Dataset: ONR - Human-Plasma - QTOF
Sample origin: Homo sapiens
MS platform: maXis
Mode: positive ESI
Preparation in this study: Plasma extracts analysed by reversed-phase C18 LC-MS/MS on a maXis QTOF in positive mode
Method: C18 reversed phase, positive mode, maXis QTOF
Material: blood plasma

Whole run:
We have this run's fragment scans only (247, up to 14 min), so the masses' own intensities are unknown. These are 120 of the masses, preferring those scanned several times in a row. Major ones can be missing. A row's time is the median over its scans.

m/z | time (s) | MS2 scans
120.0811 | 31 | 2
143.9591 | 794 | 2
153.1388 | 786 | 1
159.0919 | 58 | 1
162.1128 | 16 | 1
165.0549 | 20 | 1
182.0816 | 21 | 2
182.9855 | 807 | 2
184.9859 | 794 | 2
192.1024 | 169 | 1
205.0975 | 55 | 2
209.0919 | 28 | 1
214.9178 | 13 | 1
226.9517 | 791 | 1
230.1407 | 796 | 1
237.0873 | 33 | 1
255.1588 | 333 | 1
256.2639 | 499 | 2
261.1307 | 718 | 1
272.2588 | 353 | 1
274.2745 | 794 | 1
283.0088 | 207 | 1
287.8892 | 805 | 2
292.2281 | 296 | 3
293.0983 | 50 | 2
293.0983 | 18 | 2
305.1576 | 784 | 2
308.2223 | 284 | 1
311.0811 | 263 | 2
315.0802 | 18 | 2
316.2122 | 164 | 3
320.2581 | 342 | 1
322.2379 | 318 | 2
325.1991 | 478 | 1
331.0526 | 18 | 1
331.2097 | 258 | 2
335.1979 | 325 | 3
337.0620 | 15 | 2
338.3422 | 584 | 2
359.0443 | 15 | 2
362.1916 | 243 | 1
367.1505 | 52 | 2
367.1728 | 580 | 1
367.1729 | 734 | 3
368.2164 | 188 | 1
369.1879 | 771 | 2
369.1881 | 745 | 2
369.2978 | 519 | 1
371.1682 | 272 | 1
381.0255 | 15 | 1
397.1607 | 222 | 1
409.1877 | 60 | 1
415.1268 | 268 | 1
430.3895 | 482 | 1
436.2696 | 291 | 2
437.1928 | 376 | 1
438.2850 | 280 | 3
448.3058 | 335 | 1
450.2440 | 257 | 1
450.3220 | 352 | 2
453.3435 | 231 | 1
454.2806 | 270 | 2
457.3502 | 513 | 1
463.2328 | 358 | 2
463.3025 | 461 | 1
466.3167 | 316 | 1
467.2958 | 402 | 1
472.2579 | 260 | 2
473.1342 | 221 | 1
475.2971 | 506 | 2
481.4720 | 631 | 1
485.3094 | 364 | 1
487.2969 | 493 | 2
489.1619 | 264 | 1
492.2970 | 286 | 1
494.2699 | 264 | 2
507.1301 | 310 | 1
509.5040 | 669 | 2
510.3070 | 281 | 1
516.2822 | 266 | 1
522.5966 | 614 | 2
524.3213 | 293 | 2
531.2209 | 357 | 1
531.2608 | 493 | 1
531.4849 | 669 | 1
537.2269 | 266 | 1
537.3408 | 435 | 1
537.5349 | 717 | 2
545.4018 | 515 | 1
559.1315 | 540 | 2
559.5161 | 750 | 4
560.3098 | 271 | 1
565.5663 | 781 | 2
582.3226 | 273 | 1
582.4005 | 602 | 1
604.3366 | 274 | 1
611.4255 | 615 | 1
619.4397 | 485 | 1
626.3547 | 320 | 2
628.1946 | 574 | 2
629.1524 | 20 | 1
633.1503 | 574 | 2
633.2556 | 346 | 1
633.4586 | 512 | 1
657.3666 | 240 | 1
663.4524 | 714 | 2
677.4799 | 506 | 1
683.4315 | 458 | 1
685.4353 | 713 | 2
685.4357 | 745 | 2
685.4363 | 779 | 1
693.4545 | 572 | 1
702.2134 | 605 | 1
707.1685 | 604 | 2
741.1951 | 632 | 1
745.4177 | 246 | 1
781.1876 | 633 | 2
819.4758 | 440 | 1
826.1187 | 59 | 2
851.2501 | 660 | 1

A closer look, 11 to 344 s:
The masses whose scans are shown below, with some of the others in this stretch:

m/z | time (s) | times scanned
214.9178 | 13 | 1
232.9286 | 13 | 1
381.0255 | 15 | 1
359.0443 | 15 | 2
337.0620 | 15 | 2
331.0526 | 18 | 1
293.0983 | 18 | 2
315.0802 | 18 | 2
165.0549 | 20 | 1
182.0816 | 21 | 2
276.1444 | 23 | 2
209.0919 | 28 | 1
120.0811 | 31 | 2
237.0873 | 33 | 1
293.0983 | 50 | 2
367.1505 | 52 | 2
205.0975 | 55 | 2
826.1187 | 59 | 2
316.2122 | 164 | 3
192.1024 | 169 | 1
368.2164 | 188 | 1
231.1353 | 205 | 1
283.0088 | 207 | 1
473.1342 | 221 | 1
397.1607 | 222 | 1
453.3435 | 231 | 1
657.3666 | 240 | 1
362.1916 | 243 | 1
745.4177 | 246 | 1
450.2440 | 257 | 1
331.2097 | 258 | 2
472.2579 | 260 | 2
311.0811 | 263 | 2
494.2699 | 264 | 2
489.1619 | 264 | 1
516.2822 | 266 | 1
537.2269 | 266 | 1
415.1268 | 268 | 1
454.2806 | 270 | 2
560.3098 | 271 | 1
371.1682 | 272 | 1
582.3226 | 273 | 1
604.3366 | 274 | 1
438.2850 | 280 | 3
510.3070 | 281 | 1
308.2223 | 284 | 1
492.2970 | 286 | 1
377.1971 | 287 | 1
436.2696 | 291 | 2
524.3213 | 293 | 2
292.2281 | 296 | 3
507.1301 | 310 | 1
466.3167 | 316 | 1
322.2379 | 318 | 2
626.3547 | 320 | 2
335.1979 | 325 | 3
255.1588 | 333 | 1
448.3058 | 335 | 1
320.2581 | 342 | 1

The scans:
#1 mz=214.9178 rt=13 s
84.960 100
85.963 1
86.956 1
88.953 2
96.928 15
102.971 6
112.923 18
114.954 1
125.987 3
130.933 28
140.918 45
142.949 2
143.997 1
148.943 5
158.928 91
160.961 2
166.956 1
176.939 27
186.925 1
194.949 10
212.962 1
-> Likely inorganic or metal-containing ion. Estimated probability 0.80.

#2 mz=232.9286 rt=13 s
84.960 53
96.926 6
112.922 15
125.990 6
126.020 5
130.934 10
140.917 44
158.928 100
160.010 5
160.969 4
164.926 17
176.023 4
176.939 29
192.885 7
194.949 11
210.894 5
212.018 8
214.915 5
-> Likely inorganic or metal-containing ion. Estimated probability 0.80.

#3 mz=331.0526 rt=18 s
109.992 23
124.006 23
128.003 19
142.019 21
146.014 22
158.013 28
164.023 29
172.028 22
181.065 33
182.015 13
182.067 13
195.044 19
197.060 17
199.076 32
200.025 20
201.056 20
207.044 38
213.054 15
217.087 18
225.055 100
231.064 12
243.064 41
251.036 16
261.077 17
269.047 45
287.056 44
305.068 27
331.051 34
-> Probably not a sample metabolite as such: calcium adduct ion, CaC12H19O6S+. A better scan would help confirm this. Estimated probability 0.71.

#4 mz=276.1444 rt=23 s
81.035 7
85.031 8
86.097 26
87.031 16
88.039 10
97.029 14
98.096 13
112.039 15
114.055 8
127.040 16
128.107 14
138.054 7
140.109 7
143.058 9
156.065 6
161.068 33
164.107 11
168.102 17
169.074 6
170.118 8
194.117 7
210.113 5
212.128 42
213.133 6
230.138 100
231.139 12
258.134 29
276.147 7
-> Ion formula C12H22NO6+; adduct and structure open. Estimated probability 1.00. Class: Carboxylic acids and derivatives.
Assigned peaks: 86.097 C5H12N+ (C7H10O6 lost); 88.039 C3H6NO2+ (C9H16O4 lost); 97.029 C5H5O2+ (C7H17NO4 lost); 98.096 C6H12N+ (C6H10O6 lost); 112.039 C5H6NO2+ (C7H16O4 lost); 114.055 C5H8NO2+ (C7H14O4 lost); 127.040 C6H7O3+ (C6H15NO3 lost); 128.107 C7H14NO+ (C5H8O5 lost); 164.107 C10H14NO+; 168.102 C9H14NO2+ (C3H8O4 lost); 170.118 C9H16NO2+ (C3H6O4 lost); 194.117 C11H16NO2+; 210.113 C11H16NO3+; 212.128 C11H18NO3+ (CH2O2 + H2O lost); 258.134 C12H20NO5+ (H2O lost); 276.147 precursor
Ranked candidates for C12H23NO7 [M+H-H2O]+: 18% CC(C)CC(NCC(=O)C(O)C(O)C(O)CO)C(=O)O; 16% CC(C)CC(NC(C=O)C(O)C(O)C(O)CO)C(=O)O; 66% other

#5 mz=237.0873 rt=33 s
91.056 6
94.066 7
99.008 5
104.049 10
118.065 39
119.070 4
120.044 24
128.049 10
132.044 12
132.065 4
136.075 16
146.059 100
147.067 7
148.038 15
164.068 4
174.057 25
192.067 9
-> C11H12N2O4, seen as [M+H]+; assigned to Formylkynurenine, NC(CC(=O)c1ccccc1NC=O)C(=O)O. Estimated probability 0.91. Class: Organooxygen compounds. A better scan would help confirm this.
Assigned peaks: 94.066 C6H8N+ (C5H5NO4 lost); 99.008 C4H3O3+ (C7H10N2O lost); 104.049 C7H6N+ (C4H7NO4 lost); 118.065 C8H8N+ (C3H5NO4 lost); 120.044 C7H6NO+ from *c1ccccc1NC=O; 128.049 C9H6N+ (C2H7NO4 lost); 132.044 C8H6NO+ (C3H7NO3 lost); 132.065 C5H10NO3+ (C6H3NO lost); 136.075 C8H10NO+ (C3H3NO3 lost); 146.059 C9H8NO+ (C2H5NO3 lost)
Ranked candidates for C11H12N2O4 [M+H]+: 91% Formylkynurenine, NC(CC(=O)c1ccccc1NC=O)C(=O)O; 9% other

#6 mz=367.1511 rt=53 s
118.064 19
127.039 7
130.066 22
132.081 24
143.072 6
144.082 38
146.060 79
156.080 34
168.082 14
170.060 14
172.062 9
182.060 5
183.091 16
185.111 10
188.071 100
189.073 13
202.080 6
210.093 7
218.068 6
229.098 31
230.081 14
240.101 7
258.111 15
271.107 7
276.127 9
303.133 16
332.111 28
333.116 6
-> [M+H]+ of C17H22N2O7, probably 1-beta-D-Glucopyranosyl-L-tryptophan, NC(Cc1cn(C2OC(CO)C(O)C(O)C2O)c2ccccc12)C(=O)O. Estimated probability 0.70. Class: Nucleoside and nucleotide analogues.
Assigned peaks: 127.039 C6H7O3+; 130.066 C9H8N+ indolylmethyl (quinolinium); 132.081 C9H10N+; 144.082 C10H10N+; 146.060 C9H8NO+; 168.082 C12H10N+ (C5H13NO7 lost); 170.060 C11H8NO+ (C6H15NO6 lost); 182.060 C12H8NO+; 188.071 C11H10NO2+ (C6H13NO5 lost); 210.093 C14H12NO+; 229.098 C13H13N2O2+ (C4H10O5 lost); 258.111 C12H18O6+•
Ranked candidates for C17H22N2O7 [M+H]+: 70% 1-beta-D-Glucopyranosyl-L-tryptophan, NC(Cc1cn(C2OC(CO)C(O)C(O)C2O)c2ccccc12)C(=O)O; 9% Tryptophan 2-C-mannoside, NC(Cc1c(C2OC(CO)C(O)C(O)C2O)[nH]c2ccccc12)C(=O)O; 21% other

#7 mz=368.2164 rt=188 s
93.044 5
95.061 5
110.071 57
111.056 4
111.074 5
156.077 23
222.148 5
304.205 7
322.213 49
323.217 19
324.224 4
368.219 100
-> Fragments with one fitting formula: 156.077 C6H10N3O2+, 110.071 C5H8N3+.

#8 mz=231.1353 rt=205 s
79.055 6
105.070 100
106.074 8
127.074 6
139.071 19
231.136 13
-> [M+H]+ of C11H14N6; best candidate, uncertain: 2-N-[(2-methylphenyl)methyl]-1,3,5-triazine-2,4,6-triamine, Cc1ccccc1CNc1nc(N)nc(N)n1. Estimated probability 0.51. Class: Benzene and substituted derivatives.
Assigned peaks: 79.055 C6H7+ (C5H8N6 lost); 231.136 precursor
Ranked candidates for C11H14N6 [M+H]+: 51% 2-N-[(2-methylphenyl)methyl]-1,3,5-triazine-2,4,6-triamine, Cc1ccccc1CNc1nc(N)nc(N)n1; 4% 2-N-[(4-methylphenyl)methyl]-1,3,5-triazine-2,4,6-triamine, Cc1ccc(CNc2nc(N)nc(N)n2)cc1; 45% other

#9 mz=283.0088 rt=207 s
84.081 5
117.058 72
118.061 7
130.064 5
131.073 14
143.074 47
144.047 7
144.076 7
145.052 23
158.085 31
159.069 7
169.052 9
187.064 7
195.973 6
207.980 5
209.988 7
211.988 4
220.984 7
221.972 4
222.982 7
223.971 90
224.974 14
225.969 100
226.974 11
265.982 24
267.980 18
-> C11H12BrN2O2+; most likely C11H11BrN2O2 as [M+H]+. No structure assigned. Estimated probability 0.99. Class: Indoles and derivatives.
Assigned peaks: 84.081 C5H10N+ (C6H2BrNO2 lost); 117.058 C8H7N+•; 131.073 C9H9N+•; 143.074 C10H9N+•; 145.052 C9H7NO+•; 158.085 C10H10N2+•; 223.971 C9H7BrNO+ (C2H5NO lost); 265.982 C11H9BrNO2+ (NH3 lost)
Ranked candidates for C11H11BrN2O2 [M+H]+: 46% 5-Bromo-tryptophan, NC(Cc1c[nH]c2ccc(Br)cc12)C(=O)O; 16% 2-amino-3-(6-bromo-1H-indol-3-yl)propanoic acid, NC(Cc1c[nH]c2cc(Br)ccc12)C(=O)O; 38% other

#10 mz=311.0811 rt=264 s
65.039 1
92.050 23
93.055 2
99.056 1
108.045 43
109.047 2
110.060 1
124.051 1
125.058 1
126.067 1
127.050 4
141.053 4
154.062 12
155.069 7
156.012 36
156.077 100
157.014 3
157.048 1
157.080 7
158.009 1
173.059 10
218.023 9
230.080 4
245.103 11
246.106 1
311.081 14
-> [M+H]+ of C12H14N4O4S, probably Sulfadimethoxine, COc1cc(NS(=O)(=O)c2ccc(N)cc2)nc(OC)n1. Estimated probability 0.79. Class: Benzene and substituted derivatives.
Assigned peaks: 92.050 C6H6N+ from *c1ccc(N)cc1; 108.045 C6H6NO+; 127.050 C5H7N2O2+ (C7H8N2O2S lost); 154.062 C6H8N3O2+ from *Nc1cc(OC)nc(OC)n1; 156.012 C6H6NO2S+ from *S(=O)(=O)c1ccc(N)cc1; 156.077 C6H10N3O2+ from *Nc1cc(OC)nc(OC)n1; 218.023 C6H8N3O4S+ from *S(=O)(=O)Nc1cc(OC)nc(OC)n1; 245.103 C12H13N4O2+ (H2O2S lost); 311.081 precursor
Ranked candidates for C12H14N4O4S [M+H]+: 79% Sulfadimethoxine, COc1cc(NS(=O)(=O)c2ccc(N)cc2)nc(OC)n1; 9% sulphamoprine, COc1cc(OC)nc(NS(=O)(=O)c2ccc(N)cc2)n1; 5% Sulfadoxine, COc1ncnc(NS(=O)(=O)c2ccc(N)cc2)c1OC; 7% other

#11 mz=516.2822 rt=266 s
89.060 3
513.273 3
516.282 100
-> Tentatively CCCCCCCCCCCCOCCOCCOCCOC(=O)CC(C(=O)O)S(=O)(=O)O or a related isomer (C22H42O10S, [M+NH4]+). A better scan would help confirm this. Estimated probability 0.59.
Assigned peaks: 89.060 C4H9O2+; 516.282 precursor

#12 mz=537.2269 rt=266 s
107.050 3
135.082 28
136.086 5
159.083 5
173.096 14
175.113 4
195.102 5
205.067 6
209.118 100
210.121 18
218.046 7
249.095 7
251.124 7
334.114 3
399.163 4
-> C26H37N2O8S+; most likely C26H36N2O8S as [M+H]+. No structure assigned. Estimated probability 0.80.
Assigned peaks: 173.096 C12H13O+; 195.102 C11H15O3+; 209.118 C12H17O3+; 218.046 C11H8NO4+; 249.095 C14H17O2S+; 251.124 C9H19N2O6+
Ranked candidates for C26H36N2O8S [M+H]+: 16% CC(C)(c1ccc(OCC(O)CO)cc1)c1ccc(OCC(O)CSCC(N)C(=O)NCC(=O)O)cc1 (in silico); 84% other

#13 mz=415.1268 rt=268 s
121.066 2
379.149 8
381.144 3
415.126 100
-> Tentative composition C25H25ClNaS+. A better scan would help confirm this. Estimated probability 0.87.
Assigned peaks: 379.149 C25H24NaS+ (HCl lost); 415.126 precursor

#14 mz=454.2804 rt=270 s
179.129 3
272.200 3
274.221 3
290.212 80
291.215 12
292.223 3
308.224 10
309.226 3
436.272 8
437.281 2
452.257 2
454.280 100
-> C24H40NO7+; most likely C24H39NO7 as [M+H]+. No structure assigned. Estimated probability 0.87.
Assigned peaks: 290.212 C18H28NO2+ (C6H12O5 lost); 308.224 C18H30NO3+ (C6H10O4 lost); 436.272 C24H38NO6+ (H2O lost); 454.280 precursor

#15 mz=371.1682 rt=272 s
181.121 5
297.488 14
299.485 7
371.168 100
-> Tentative composition C16H28NaO8+. Another ion of the same compound would help confirm this.

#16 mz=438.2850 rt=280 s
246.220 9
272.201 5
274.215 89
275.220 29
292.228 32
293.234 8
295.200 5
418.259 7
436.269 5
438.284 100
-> Tentative composition C24H40NO6+. Estimated probability 0.57.
Assigned peaks: 272.201 C18H26NO+ (C6H14O5 lost); 292.228 C18H30NO2+ (C6H10O4 lost); 438.284 precursor

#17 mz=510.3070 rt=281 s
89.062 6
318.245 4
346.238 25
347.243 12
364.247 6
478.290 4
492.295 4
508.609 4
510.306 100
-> Tentative composition C27H44NO8+. Estimated probability 0.66.
Assigned peaks: 346.238 C21H32NO3+ (C6H12O5 lost); 510.306 precursor

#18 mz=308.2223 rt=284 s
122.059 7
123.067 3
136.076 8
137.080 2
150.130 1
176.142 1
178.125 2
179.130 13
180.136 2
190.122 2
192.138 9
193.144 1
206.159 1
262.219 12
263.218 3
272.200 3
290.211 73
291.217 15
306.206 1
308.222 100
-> C18H30NO3+; most likely C18H29NO3 as [M+H]+. No structure assigned. A better scan would help confirm this. Estimated probability 0.92.
Assigned peaks: 122.059 C7H8NO+ (C11H22O2 lost); 136.076 C8H10NO+ (C10H20O2 lost); 179.130 C11H17NO+•; 192.138 C12H18NO+ (C6H12O2 lost); 290.211 C18H28NO2+ (H2O lost); 308.222 precursor
Ranked candidates for C18H29NO3 [M+H]+: 5% 1-hydroxy-12-(5-hydroxy-6-methylpyridin-2-yl)dodecan-6-one, Cc1nc(CCCCCCC(=O)CCCCCO)ccc1O; 3% 12-(4-hydroxyanilino)dodecanoic acid, O=C(O)CCCCCCCCCCCNc1ccc(O)cc1; 3% O=C(O)CC1(CN2CC3(CCCCC3)CC2=O)CCCCC1; 89% other

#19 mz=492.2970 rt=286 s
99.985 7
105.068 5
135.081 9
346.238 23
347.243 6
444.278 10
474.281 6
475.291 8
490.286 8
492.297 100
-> Tentative composition C27H42NO7+. A better scan would help confirm this.

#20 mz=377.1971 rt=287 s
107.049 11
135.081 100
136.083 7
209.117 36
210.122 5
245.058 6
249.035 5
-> [M+H]+ of C21H28O6, probably Bisphenol A bis(2,3-dihydroxypropyl) ether, CC(C)(c1ccc(OCC(O)CO)cc1)c1ccc(OCC(O)CO)cc1. Estimated probability 0.85. Class: Benzene and substituted derivatives.
Assigned peaks: 107.049 C7H7O+; 135.081 C9H11O+; 209.117 C12H17O3+ from *C(C)(C)c1ccc(OCC(O)CO)cc1
Ranked candidates for C21H28O6 [M+H]+: 85% Bisphenol A bis(2,3-dihydroxypropyl) ether, CC(C)(c1ccc(OCC(O)CO)cc1)c1ccc(OCC(O)CO)cc1; 15% other

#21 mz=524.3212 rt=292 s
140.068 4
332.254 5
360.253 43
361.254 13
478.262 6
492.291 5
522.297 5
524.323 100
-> C28H46NO8+; most likely C28H45NO8 as [M+H]+. No structure assigned. A better scan would help confirm this. Estimated probability 0.82.
Assigned peaks: 360.253 C22H34NO3+ (C6H12O5 lost); 524.323 precursor

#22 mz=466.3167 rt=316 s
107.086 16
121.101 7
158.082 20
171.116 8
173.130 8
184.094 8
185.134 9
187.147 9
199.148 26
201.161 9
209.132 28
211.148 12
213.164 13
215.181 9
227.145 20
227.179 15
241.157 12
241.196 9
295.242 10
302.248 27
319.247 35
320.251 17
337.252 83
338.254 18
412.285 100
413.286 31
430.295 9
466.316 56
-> [M+H]+ of C26H43NO6, probably glycocholic acid, CC(CCC(=O)NCC(=O)O)C1CCC2C3C(O)CC4CC(O)CCC4(C)C3CC(O)C12C. Estimated probability 0.88. Class: Steroids and steroid derivatives.
Assigned peaks: 107.086 C8H11+; 121.101 C9H13+; 158.082 C7H12NO3+ from *C(C)CCC(=O)NCC(=O)O; 199.148 C15H19+; 209.132 C16H17+; 211.148 C16H19+; 213.164 C16H21+; 227.179 C17H23+; 241.196 C18H25+; 302.248 C20H32NO+ (C6H12O5 lost); 412.285 C26H38NO3+ (3 H2O lost); 430.295 C26H40NO4+ (2 H2O lost); 466.316 precursor
Ranked candidates for C26H43NO6 [M+H]+: 88% glycocholic acid, CC(CCC(=O)NCC(=O)O)C1CCC2C3C(O)CC4CC(O)CCC4(C)C3CC(O)C12C; 12% other

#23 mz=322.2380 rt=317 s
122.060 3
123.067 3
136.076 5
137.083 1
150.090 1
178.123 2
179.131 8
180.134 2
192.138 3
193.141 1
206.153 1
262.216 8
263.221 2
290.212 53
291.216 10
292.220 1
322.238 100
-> Tentatively methyl 12-(5-hydroxy-6-methyl-2-pyridinyl)dodecanoate, COC(=O)CCCCCCCCCCCc1ccc(O)c(C)n1 or a related isomer (C19H31NO3, [M+H]+). Estimated probability 0.51.
Assigned peaks: 122.060 C7H8NO+; 136.076 C8H10NO+ (C11H22O2 lost); 179.131 C11H17NO+•; 192.138 C12H18NO+ (C7H14O2 lost); 290.212 C18H28NO2+ (CH4O lost); 322.238 precursor
Ranked candidates for C19H31NO3 [M+H]+: 27% methyl 12-(5-hydroxy-6-methyl-2-pyridinyl)dodecanoate, COC(=O)CCCCCCCCCCCc1ccc(O)c(C)n1; 73% other

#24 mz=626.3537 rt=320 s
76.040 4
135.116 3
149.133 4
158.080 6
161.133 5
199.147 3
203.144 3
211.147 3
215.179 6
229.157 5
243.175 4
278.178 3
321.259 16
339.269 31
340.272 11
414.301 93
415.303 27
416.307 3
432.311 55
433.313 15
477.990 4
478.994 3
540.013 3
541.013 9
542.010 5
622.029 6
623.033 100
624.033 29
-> C32H52NO11+; most likely C32H51NO11 as [M+H]+. No structure assigned. Estimated probability 0.98. Class: Steroids and steroid derivatives.
Assigned peaks: 149.133 C11H17+; 161.133 C12H17+; 321.259 C24H33+; 339.269 C24H35O+; 414.301 C26H40NO3+; 432.311 C26H42NO4+ (C6H10O7 lost)
Ranked candidates for C32H51NO11 [M+H]+: 23% Glycochenodeoxycholic acid 3-glucuronide, CC(CCC(=O)NCC(=O)O)C1CCC2C3C(O)CC4CC(OC5OC(C(=O)O)C(O)C(O)C5O)CCC4(C)C3CCC12C; 8% CC(CCC(=O)NCC(=O)O)C1CCC2C3CCC4CC(OC5OC(C(=O)O)C(O)C(O)C5O)CCC4(C)C3CC(O)C12C (in silico); 69% other

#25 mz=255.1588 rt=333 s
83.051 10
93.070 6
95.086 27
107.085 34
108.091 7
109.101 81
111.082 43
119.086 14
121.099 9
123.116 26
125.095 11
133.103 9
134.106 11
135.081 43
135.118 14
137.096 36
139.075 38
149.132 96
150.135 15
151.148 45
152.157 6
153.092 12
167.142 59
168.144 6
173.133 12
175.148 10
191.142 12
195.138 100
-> C14H23O4+; most likely C14H22O4 as [M+H]+. No structure assigned. Estimated probability 0.89.
Assigned peaks: 93.070 C7H9+ (C7H14O4 lost); 95.086 C7H11+ (C7H12O4 lost); 107.085 C8H11+ (C6H12O4 lost); 109.101 C8H13+ (C6H10O4 lost); 111.082 C7H11O+ (C7H12O3 lost); 119.086 C9H11+ (C5H12O4 lost); 135.081 C9H11O+ (C5H12O3 lost); 135.118 C10H15+ (C4H8O4 lost); 137.096 C9H13O+ (C5H10O3 lost); 139.075 C8H11O2+ (C6H12O2 lost); 149.132 C11H17+ (C3H6O4 lost); 151.148 C11H19+ (C3H4O4 lost); 153.092 C9H13O2+ (C5H10O2 lost); 173.133 C13H17+; 175.148 C13H19+ (CH4O4 lost); 195.138 C12H19O2+ (C2H4O2 lost)

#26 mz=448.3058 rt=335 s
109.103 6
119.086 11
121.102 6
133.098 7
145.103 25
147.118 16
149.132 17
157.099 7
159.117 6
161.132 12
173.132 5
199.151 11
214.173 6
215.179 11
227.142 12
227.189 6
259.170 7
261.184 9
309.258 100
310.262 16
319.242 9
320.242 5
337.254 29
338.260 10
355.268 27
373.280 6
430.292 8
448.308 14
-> Tentative composition C26H42NO5+. This spectrum alone may not be enough to confirm it. Estimated probability 0.79.
Assigned peaks: 119.086 C9H11+; 121.102 C9H13+; 147.118 C11H15+; 149.132 C11H17+; 159.117 C12H15+; 161.132 C12H17+; 173.132 C13H17+; 259.170 C17H23O2+ (C9H19NO3 lost); 309.258 C23H33+ (C3H9NO5 lost); 448.308 precursor

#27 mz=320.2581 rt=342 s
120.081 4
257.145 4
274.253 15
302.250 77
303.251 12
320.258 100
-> C20H34NO2+; most likely C20H33NO2 as [M+H]+. No structure assigned.

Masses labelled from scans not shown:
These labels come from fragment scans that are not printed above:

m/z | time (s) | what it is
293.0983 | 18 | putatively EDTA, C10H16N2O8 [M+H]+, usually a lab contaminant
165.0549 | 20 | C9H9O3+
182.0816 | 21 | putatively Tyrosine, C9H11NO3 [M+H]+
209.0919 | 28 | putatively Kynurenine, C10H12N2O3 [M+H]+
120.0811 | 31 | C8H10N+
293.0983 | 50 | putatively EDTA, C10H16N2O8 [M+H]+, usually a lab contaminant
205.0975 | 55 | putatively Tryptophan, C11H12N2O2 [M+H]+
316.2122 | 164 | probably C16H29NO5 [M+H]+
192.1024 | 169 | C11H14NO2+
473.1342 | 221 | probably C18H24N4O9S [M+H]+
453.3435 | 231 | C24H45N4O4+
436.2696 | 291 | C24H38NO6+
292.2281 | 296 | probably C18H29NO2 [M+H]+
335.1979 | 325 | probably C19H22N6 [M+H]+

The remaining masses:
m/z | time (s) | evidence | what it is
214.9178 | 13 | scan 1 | probably an inorganic or metal-containing ion
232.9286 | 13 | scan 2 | probably an inorganic or metal-containing ion
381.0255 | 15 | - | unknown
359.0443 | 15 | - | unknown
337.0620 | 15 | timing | probably [M+2Na-H]+ of the molecule that gives 293.0983 (putatively EDTA), usually a lab contaminant
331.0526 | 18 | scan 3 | probably a calcium adduct ion
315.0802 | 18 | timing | probably [M+Na]+ of the molecule that gives 293.0983 (putatively EDTA), usually a lab contaminant
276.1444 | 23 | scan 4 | C12H22NO6+
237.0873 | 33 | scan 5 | likely Formylkynurenine, C11H12N2O4 [M+H]+
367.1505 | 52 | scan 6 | likely 1-beta-D-Glucopyranosyl-L-tryptophan, C17H22N2O7 [M+H]+
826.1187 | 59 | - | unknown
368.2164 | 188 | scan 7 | unknown
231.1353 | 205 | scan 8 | tentatively 2-N-[(2-methylphenyl)methyl]-1,3,5-triazine-2,4,6-triamine, C11H14N6 [M+H]+
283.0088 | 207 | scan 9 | probably C11H11BrN2O2 [M+H]+
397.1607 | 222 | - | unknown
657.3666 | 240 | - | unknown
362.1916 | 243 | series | probably an ethoxylated polymer, in a series 44.026 Da apart in neutral mass
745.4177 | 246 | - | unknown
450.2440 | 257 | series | probably an ethoxylated polymer, in a series 44.026 Da apart in neutral mass
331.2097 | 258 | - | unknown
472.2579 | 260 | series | probably an ethoxylated polymer, in a series 44.026 Da apart in neutral mass
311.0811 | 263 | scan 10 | likely Sulfadimethoxine, C12H14N4O4S [M+H]+, often an added standard
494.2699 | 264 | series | probably an ethoxylated polymer, in a series 44.026 Da apart in neutral mass
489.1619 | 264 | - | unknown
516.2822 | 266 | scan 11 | tentatively CCCCCCCCCCCCOCCOCCOCCOC(=O)CC(C(=O)O)S(=O)(=O)O or an isomer, C22H42O10S [M+NH4]+, usually a lab contaminant
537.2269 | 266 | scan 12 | probably C26H36N2O8S [M+H]+
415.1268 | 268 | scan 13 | tentatively C25H25ClNaS+
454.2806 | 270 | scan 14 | probably C24H39NO7 [M+H]+
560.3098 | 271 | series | probably an ethoxylated polymer, in a series 44.026 Da apart in neutral mass
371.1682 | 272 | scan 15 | tentatively C16H28NaO8+
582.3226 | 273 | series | probably an ethoxylated polymer, in a series 44.026 Da apart in neutral mass
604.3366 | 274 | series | probably an ethoxylated polymer, in a series 44.026 Da apart in neutral mass
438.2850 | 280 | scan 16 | tentatively C24H40NO6+
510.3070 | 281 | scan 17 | tentatively C27H44NO8+
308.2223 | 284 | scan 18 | probably C18H29NO3 [M+H]+
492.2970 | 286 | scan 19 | tentatively C27H42NO7+
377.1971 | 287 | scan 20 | likely Bisphenol A bis(2,3-dihydroxypropyl) ether, C21H28O6 [M+H]+, usually a lab contaminant
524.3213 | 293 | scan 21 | probably C28H45NO8 [M+H]+
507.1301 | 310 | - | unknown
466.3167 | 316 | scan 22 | likely glycocholic acid, C26H43NO6 [M+H]+
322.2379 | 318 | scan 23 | tentatively methyl 12-(5-hydroxy-6-methyl-2-pyridinyl)dodecanoate or an isomer, C19H31NO3 [M+H]+
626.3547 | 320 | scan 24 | probably C32H51NO11 [M+H]+
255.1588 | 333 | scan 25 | probably C14H22O4 [M+H]+
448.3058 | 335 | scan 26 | tentatively C26H42NO5+
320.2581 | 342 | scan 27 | probably C20H33NO2 [M+H]+

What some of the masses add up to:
- At 18 s, 3 masses probably come from one molecule, putatively EDTA (C10H16N2O8), usually a lab contaminant: 293.0983 [M+H]+, 315.0802 [M+Na]+ and 337.0620 [M+2Na-H]+.